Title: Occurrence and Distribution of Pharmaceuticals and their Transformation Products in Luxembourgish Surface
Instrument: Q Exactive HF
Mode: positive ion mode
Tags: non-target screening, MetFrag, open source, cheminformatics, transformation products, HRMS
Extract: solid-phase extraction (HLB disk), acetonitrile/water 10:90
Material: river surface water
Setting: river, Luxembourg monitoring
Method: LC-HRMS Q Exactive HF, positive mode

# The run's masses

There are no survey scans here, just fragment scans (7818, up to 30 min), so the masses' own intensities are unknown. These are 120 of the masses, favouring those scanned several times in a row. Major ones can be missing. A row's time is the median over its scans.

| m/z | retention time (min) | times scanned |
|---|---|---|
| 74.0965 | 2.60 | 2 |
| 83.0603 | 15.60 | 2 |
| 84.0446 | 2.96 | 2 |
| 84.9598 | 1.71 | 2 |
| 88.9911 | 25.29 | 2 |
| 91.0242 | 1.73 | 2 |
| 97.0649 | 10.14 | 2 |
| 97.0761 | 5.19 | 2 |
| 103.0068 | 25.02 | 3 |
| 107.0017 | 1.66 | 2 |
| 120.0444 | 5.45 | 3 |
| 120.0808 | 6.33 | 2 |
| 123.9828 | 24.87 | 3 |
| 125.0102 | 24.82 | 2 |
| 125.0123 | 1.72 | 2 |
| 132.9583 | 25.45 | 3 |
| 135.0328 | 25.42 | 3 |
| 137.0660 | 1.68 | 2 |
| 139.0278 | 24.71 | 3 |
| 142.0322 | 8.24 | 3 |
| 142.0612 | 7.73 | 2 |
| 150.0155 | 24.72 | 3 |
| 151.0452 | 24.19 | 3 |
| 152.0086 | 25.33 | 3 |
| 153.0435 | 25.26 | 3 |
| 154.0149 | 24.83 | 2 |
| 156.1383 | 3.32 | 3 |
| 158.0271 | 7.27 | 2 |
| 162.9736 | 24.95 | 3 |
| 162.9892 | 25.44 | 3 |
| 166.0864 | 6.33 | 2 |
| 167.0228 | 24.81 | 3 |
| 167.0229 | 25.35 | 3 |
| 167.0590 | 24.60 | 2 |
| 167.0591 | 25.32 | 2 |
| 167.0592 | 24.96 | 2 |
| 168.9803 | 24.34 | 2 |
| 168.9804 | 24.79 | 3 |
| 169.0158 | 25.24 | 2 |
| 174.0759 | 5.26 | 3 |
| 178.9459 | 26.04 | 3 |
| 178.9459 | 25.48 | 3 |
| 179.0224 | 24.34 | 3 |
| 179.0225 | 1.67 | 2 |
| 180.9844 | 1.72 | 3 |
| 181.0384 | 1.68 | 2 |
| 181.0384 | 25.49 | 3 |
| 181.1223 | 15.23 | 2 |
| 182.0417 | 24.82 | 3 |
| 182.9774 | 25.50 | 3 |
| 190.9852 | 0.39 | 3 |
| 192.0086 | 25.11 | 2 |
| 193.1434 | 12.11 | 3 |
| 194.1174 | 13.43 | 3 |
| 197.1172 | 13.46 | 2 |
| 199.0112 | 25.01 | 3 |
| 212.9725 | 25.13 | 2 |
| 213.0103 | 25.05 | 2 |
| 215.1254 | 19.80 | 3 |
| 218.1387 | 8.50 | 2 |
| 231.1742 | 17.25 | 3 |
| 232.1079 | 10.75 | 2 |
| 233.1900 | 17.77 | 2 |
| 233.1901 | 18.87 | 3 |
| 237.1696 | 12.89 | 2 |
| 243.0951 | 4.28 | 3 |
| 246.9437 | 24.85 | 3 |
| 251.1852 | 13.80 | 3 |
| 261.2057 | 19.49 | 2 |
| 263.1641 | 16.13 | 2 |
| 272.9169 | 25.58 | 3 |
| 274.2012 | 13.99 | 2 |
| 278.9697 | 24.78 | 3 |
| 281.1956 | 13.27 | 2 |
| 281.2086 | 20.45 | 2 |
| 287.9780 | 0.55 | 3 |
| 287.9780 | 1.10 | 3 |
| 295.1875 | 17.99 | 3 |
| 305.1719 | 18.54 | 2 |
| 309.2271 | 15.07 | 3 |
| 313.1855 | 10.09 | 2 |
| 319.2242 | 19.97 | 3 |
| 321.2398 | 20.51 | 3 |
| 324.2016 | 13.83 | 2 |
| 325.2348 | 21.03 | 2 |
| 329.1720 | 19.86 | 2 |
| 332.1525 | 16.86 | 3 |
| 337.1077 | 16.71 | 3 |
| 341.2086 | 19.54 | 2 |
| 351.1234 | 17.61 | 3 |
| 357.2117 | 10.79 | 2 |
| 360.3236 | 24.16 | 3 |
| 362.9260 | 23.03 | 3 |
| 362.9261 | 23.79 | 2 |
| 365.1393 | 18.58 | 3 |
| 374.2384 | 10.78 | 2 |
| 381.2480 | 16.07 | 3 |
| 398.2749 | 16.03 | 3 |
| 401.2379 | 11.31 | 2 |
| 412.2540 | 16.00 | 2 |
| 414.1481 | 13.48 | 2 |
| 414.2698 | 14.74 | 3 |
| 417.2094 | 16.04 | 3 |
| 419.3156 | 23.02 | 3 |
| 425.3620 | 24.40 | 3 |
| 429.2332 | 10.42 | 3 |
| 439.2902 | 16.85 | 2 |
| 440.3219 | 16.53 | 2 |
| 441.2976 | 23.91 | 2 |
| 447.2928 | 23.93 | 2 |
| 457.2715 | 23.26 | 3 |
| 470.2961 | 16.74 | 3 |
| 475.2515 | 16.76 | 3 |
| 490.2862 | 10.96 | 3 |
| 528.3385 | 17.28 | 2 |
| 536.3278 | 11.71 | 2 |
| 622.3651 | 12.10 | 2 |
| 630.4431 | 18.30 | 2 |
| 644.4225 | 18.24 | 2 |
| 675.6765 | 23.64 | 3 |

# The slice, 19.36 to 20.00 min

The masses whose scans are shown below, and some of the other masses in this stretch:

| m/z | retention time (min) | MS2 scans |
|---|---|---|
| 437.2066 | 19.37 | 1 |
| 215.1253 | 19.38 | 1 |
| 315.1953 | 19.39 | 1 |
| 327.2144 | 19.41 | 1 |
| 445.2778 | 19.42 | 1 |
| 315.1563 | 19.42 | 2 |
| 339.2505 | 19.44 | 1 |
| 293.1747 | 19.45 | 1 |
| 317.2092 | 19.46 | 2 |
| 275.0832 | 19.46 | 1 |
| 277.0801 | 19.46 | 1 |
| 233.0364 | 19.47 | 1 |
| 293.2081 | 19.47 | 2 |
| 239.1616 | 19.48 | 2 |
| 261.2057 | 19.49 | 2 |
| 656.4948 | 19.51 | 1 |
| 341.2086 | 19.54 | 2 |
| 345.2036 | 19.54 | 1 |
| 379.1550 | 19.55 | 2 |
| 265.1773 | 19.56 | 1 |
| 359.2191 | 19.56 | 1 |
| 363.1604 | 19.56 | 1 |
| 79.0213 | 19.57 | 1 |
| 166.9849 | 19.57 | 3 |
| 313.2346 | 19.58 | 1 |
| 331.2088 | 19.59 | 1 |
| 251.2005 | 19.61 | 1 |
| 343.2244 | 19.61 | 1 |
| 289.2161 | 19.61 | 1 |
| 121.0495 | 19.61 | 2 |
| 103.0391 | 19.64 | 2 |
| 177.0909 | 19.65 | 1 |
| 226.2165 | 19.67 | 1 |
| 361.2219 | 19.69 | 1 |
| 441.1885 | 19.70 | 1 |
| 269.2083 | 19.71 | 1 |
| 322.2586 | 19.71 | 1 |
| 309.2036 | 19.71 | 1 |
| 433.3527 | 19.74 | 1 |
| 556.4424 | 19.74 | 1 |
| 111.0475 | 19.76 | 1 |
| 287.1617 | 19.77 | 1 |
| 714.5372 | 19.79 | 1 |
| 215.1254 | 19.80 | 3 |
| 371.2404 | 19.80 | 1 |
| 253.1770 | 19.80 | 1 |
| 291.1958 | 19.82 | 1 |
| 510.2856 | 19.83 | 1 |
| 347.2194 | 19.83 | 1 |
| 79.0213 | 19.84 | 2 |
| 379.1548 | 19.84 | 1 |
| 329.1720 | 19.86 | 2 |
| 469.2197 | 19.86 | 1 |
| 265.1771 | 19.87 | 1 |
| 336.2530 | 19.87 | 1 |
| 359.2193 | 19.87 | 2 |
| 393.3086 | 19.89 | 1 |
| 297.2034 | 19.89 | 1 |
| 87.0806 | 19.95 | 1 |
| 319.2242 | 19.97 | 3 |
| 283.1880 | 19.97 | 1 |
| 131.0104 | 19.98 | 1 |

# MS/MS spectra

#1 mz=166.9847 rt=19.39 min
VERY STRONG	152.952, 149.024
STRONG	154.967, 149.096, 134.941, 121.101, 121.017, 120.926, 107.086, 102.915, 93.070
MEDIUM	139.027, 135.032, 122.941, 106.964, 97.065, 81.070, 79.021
Likely inorganic or metal-containing ion. A better scan would help confirm this.

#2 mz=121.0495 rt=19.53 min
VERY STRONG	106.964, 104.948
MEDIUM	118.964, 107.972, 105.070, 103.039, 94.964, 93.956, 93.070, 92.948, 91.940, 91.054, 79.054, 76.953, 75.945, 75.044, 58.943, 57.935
Mass differences fit H2O to 103.039. Likely formula C4H8O4 ([M+H]+, ion C4H9O4+). Much of the strong signal is not assigned to this ion.

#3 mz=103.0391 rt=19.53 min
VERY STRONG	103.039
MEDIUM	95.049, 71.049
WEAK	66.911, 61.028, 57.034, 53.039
Mass differences fit C2H2O to 61.028, CH2O2 to 57.034. Likely formula C4H6O3 ([M+H]+, ion C4H7O3+).

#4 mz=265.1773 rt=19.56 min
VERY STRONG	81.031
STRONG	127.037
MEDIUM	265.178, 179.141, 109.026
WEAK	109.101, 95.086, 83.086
Candidate ion formulas, none certain: C14H26NaO3+ 0.17.

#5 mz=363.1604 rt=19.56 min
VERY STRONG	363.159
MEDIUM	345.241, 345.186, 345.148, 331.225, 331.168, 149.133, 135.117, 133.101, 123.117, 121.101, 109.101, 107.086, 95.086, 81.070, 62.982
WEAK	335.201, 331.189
By mass alone: 123.117 C9H15+, 109.101 C8H13+, 107.086 C8H11+, 95.086 C7H11+, 81.070 C6H9+.

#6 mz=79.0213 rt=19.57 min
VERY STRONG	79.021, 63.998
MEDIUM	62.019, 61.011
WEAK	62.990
Mass differences fit H2O to 61.011. Best structure, with high confidence: Dimethyl sulfoxide, C[S+](C)[O-] (C2H6OS, [M+H]+).
Structure candidates for C2H6OS [M+H]+, most likely first: Dimethyl sulfoxide, C[S+](C)[O-] 0.90; other 0.10

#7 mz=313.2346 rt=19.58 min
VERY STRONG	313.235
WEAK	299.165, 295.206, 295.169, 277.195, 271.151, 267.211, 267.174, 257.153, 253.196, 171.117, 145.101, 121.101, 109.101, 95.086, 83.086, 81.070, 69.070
Composition C16H34NaO4+; not identified further. This ion alone may not settle the call.

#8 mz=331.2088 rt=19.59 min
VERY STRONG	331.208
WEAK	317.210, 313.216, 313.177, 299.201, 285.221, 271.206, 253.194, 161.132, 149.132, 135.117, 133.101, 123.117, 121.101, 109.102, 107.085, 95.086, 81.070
Best ion formula, uncertain: C13H27N6O4+. This spectrum alone may not be enough to confirm it.

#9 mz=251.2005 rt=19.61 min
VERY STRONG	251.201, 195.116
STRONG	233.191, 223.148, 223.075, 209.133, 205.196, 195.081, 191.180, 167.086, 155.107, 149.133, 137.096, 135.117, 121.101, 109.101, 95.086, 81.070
Mass differences fit H2O to 233.191, CH2O2 to 205.196, C2H4O2 to 191.180. Likely formula C16H26O2 ([M+H]+, ion C16H27O2+).
Structure candidates for C16H26O2 [M+H]+, most likely first: Sclareolide, CC1(C)CCCC2(C)C1CCC1(C)OC(=O)CC12 0.35; CC1CCC2=C(CCCC2(C)C)C1(C)CC(=O)O 0.06; CC1CCC2C(C)(C)CCCC23OC(=O)CC13C 0.05; CC1CCC2C(C)(C)CCCC23CC(=O)OC13C 0.05; CC1CC2C(C)(C)CCCC2(C)C2CC(=O)OC12 0.04; other 0.45

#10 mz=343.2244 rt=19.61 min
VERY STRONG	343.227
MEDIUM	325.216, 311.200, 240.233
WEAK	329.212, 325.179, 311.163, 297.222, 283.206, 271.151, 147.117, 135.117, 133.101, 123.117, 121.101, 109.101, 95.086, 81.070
Composition C20H32NaO3+; not identified further. This ion alone may not settle the call.

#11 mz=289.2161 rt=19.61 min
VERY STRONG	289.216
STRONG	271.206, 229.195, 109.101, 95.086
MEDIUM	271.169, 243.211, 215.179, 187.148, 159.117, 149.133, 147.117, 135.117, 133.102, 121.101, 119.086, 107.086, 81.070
Composition C19H29O2+; not identified further.

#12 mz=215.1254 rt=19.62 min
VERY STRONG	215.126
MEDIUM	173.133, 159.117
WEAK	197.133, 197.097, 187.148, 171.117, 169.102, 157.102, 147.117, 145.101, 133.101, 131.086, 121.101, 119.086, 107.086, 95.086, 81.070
No annotation.

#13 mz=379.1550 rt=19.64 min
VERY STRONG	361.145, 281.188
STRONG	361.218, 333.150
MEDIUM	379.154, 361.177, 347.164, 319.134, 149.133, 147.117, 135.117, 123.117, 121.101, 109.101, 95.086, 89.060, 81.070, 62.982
Mass differences fit H2O to 361.145, CH2O2 to 333.150, C2H4O2 to 319.134. By mass alone: 121.101 C9H13+, 109.101 C8H13+, 95.086 C7H11+, 89.060 C4H9O2+, 81.070 C6H9+.

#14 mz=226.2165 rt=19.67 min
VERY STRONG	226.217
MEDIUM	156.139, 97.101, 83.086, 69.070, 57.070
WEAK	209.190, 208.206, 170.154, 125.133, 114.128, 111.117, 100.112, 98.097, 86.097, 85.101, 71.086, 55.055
Composition C14H28NO+; not identified further.

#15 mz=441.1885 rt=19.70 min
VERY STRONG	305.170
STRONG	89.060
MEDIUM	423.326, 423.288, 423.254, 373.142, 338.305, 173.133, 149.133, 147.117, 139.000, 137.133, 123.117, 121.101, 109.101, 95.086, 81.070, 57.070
Best ion formula, uncertain: C23H30NaO7+. A better scan would help confirm this.

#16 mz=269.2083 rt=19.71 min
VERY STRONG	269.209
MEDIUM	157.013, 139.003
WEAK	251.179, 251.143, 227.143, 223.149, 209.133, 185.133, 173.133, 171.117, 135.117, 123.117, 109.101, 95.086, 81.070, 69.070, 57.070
Composition C14H30NaO3+; not identified further. This ion alone may not settle the call.

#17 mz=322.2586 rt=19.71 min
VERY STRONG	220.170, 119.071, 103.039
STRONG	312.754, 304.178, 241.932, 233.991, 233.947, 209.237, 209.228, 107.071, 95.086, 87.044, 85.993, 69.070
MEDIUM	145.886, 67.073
Composition C16H36NO5+; not identified further. A better scan would help confirm this.

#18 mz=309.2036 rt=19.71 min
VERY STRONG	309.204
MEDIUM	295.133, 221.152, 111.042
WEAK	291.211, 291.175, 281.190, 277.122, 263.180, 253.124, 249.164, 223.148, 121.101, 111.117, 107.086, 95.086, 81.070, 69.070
Likely formula C16H30O4 ([M+Na]+, ion C16H30NaO4+).
Structure candidates for C16H30O4 [M+Na]+, most likely first: 2,2,4-Trimethyl-1,3-pentadienol diisobutyrate, CC(C)C(=O)OCC(C)(C)C(OC(=O)C(C)C)C(C)C 0.18; 3-butanoyloxydodecanoic acid, CCCCCCCCCC(CC(=O)O)OC(=O)CCC 0.06; (3-butanoyloxy-2,2,4-trimethylpentyl) butanoate, CCCC(=O)OCC(C)(C)C(OC(=O)CCC)C(C)C 0.04; other 0.72

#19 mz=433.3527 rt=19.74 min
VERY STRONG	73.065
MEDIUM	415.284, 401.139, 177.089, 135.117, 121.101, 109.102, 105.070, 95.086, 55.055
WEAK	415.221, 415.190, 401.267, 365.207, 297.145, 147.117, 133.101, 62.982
Best ion formula, uncertain: C24H49O6+. This ion alone may not settle the call.

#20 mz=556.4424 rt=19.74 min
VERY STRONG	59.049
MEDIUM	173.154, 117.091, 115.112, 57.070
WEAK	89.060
Likely formula C28H58O9 ([M+NH4]+, ion C28H62NO9+).
Structure candidates for C28H58O9 [M+NH4]+, most likely first: CCCCOCC(C)OCC(C)OCC(C)OCC(C)OCC(C)OCC(C)OCC(C)OCC(C)O 0.49; CCCCOC(C)COC(C)COC(C)COC(C)COC(C)COC(C)COC(C)COC(C)CO 0.08; other 0.43

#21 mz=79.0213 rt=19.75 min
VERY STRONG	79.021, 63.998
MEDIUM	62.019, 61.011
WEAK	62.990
Mass differences fit H2O to 61.011. Best structure, with high confidence: Dimethyl sulfoxide, C[S+](C)[O-] (C2H6OS, [M+H]+).
Structure candidates for C2H6OS [M+H]+, most likely first: Dimethyl sulfoxide, C[S+](C)[O-] 0.90; other 0.10

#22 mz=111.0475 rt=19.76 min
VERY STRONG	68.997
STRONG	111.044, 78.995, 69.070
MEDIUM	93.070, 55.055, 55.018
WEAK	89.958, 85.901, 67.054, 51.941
No confident match or formula.

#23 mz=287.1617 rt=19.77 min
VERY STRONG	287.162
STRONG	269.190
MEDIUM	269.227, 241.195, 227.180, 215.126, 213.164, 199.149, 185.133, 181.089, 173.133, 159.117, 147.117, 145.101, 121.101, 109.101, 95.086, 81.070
By mass alone: 159.117 C12H15+, 121.101 C9H13+, 109.101 C8H13+, 95.086 C7H11+, 81.070 C6H9+.

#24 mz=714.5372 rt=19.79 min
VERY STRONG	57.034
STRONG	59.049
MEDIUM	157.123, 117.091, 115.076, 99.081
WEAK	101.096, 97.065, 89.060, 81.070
Best ion formula, uncertain: C36H76NO12+.
Structure candidates for C36H72O12 [M+NH4]+, most likely first: C=CCOCC(C)OCC(C)OCC(C)OCC(C)OCC(C)OCC(C)OCC(C)OCC(C)OCC(C)OCC(C)OCC(C)O (in silico) 0.14; other 0.86

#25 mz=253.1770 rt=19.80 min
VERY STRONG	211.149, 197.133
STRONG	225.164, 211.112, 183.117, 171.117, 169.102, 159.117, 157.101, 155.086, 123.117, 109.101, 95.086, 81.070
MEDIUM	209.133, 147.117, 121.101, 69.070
By mass alone: 69.070 C5H9+.

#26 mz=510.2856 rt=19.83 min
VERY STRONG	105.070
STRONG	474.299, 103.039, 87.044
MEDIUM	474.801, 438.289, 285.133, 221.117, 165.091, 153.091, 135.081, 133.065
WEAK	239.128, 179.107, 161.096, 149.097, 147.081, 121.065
By mass alone: 135.081 C9H11O+, 105.070 C8H9+, 103.039 C4H7O3+, 87.044 C4H7O2+.

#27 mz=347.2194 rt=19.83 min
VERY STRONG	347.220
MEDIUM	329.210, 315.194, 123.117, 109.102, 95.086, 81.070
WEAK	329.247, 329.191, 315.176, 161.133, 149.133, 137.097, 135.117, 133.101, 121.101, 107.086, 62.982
Mass differences fit H2O to 329.210, CH4O to 315.194. Best ion formula, uncertain: C19H32NaO4+. This ion alone may not settle the call.

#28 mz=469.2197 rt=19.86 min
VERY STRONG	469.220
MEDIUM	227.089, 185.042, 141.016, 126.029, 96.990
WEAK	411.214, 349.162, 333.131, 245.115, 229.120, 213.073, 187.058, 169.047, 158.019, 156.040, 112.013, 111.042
Likely formula C25H34O7 ([M+Na]+, ion C25H34NaO7+).

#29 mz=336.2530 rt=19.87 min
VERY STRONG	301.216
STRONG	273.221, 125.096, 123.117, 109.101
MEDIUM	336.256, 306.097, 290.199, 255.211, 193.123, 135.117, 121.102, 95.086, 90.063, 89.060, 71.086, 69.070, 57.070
Mass differences fit H2O + NH3 to 301.216. [M+NH4]+ of C20H30O3, probably Steviol, C=C1CC23CCC4C(C)(C(=O)O)CCCC4(C)C2CCC1(O)C3. Class: Prenol lipids.
Structure candidates for C20H30O3 [M+NH4]+, most likely first: Steviol, C=C1CC23CCC4C(C)(C(=O)O)CCCC4(C)C2CCC1(O)C3 0.87; other 0.13

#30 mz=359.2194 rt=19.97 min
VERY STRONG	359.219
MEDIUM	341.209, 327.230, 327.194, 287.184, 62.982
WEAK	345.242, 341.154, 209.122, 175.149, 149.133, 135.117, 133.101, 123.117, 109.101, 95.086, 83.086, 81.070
Mass differences fit H2O to 341.209, CH4O to 327.194. Best ion formula, uncertain: C20H32NaO4+. Class: Prenol lipids.
Structure candidates for C20H32O4 [M+Na]+, most likely first: PGB1, CCCCCC(O)C=CC1=C(CCCCCCC(=O)O)C(=O)CC1 0.22; CC1=CCC2C(C)(CO)CCCC2(C)C12CCC(C)(CC(=O)O)O2 0.06; CC1(CC(=O)O)CCC2(O1)C1(C)CCCC(C)(C)C1CC1OC12C 0.04; other 0.68

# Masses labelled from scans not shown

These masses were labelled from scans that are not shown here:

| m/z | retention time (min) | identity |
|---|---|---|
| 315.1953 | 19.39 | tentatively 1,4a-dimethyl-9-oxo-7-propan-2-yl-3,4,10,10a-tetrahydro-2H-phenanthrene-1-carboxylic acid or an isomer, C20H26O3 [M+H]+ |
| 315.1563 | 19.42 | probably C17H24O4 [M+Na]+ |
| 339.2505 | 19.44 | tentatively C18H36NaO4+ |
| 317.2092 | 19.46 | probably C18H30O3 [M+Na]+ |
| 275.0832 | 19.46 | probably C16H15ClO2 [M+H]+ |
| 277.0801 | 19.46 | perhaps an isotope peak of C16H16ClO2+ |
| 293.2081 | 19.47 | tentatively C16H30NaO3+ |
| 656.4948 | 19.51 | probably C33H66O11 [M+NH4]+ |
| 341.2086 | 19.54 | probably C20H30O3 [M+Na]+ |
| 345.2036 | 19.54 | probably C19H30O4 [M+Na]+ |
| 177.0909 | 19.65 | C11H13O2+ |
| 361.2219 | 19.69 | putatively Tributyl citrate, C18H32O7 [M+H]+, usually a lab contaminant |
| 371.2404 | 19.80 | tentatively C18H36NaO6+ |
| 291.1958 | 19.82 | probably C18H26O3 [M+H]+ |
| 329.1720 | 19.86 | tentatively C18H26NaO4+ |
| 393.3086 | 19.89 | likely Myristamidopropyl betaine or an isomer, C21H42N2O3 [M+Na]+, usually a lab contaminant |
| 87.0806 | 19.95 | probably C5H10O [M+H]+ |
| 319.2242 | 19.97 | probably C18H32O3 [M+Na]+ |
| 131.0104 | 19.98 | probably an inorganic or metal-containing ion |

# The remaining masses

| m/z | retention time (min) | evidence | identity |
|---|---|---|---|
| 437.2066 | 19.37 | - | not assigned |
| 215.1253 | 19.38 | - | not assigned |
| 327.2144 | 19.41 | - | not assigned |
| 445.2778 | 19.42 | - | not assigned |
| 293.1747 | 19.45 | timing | probably [M+H]+ of the molecule that gives 315.1563 (C17H24O4) |
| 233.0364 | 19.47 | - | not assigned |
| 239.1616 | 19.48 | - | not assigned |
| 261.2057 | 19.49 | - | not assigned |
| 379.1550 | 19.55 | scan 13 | not assigned |
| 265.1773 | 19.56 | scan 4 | not assigned |
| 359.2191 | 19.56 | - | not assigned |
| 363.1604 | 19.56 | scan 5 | not assigned |
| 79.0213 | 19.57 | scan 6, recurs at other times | Dimethyl sulfoxide, C2H6OS [M+H]+, usually a lab contaminant (perhaps background, or a peak's tail) |
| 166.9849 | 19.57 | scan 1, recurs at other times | probably an inorganic or metal-containing ion (perhaps background, or a peak's tail) |
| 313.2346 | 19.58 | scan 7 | probably C16H34NaO4+ |
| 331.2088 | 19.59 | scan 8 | tentatively C13H27N6O4+ |
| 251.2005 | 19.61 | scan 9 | probably C16H26O2 [M+H]+ |
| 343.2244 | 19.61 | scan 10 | probably C20H32NaO3+ |
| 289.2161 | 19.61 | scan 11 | C19H29O2+ |
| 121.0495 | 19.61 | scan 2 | probably C4H8O4 [M+H]+ (the spectrum may be mixed) |
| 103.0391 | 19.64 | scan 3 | probably C4H6O3 [M+H]+ |
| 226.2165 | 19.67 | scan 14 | C14H28NO+ |
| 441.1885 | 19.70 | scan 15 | tentatively C23H30NaO7+ |
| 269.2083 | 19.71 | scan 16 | probably C14H30NaO3+ |
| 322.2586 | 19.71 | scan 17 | probably C16H36NO5+ |
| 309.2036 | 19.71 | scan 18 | probably C16H30O4 [M+Na]+ |
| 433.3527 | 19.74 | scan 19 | tentatively C24H49O6+ |
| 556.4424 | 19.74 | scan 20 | probably C28H58O9 [M+NH4]+, in a PEG-type series, so probably a contaminant |
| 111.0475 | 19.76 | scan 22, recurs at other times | not assigned (perhaps background, or a peak's tail) |
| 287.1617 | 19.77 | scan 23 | not assigned |
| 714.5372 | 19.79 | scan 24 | tentatively C36H76NO12+ |
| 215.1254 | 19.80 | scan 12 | not assigned |
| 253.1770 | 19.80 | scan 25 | not assigned |
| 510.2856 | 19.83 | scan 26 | not assigned |
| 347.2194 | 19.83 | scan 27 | tentatively C19H32NaO4+ |
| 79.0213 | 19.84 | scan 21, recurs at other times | Dimethyl sulfoxide, C2H6OS [M+H]+, usually a lab contaminant (perhaps background, or a peak's tail) |
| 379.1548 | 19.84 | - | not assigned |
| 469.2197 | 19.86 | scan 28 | probably C25H34O7 [M+Na]+ |
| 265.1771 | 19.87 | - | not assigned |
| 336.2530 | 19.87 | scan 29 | likely Steviol, C20H30O3 [M+NH4]+ |
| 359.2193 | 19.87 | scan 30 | tentatively C20H32NaO4+ |
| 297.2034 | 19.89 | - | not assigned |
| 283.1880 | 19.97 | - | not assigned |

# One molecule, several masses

- At 19.42 min, 2 masses probably come from one molecule, C17H24O4: 315.1563 [M+Na]+ and 293.1747 [M+H]+.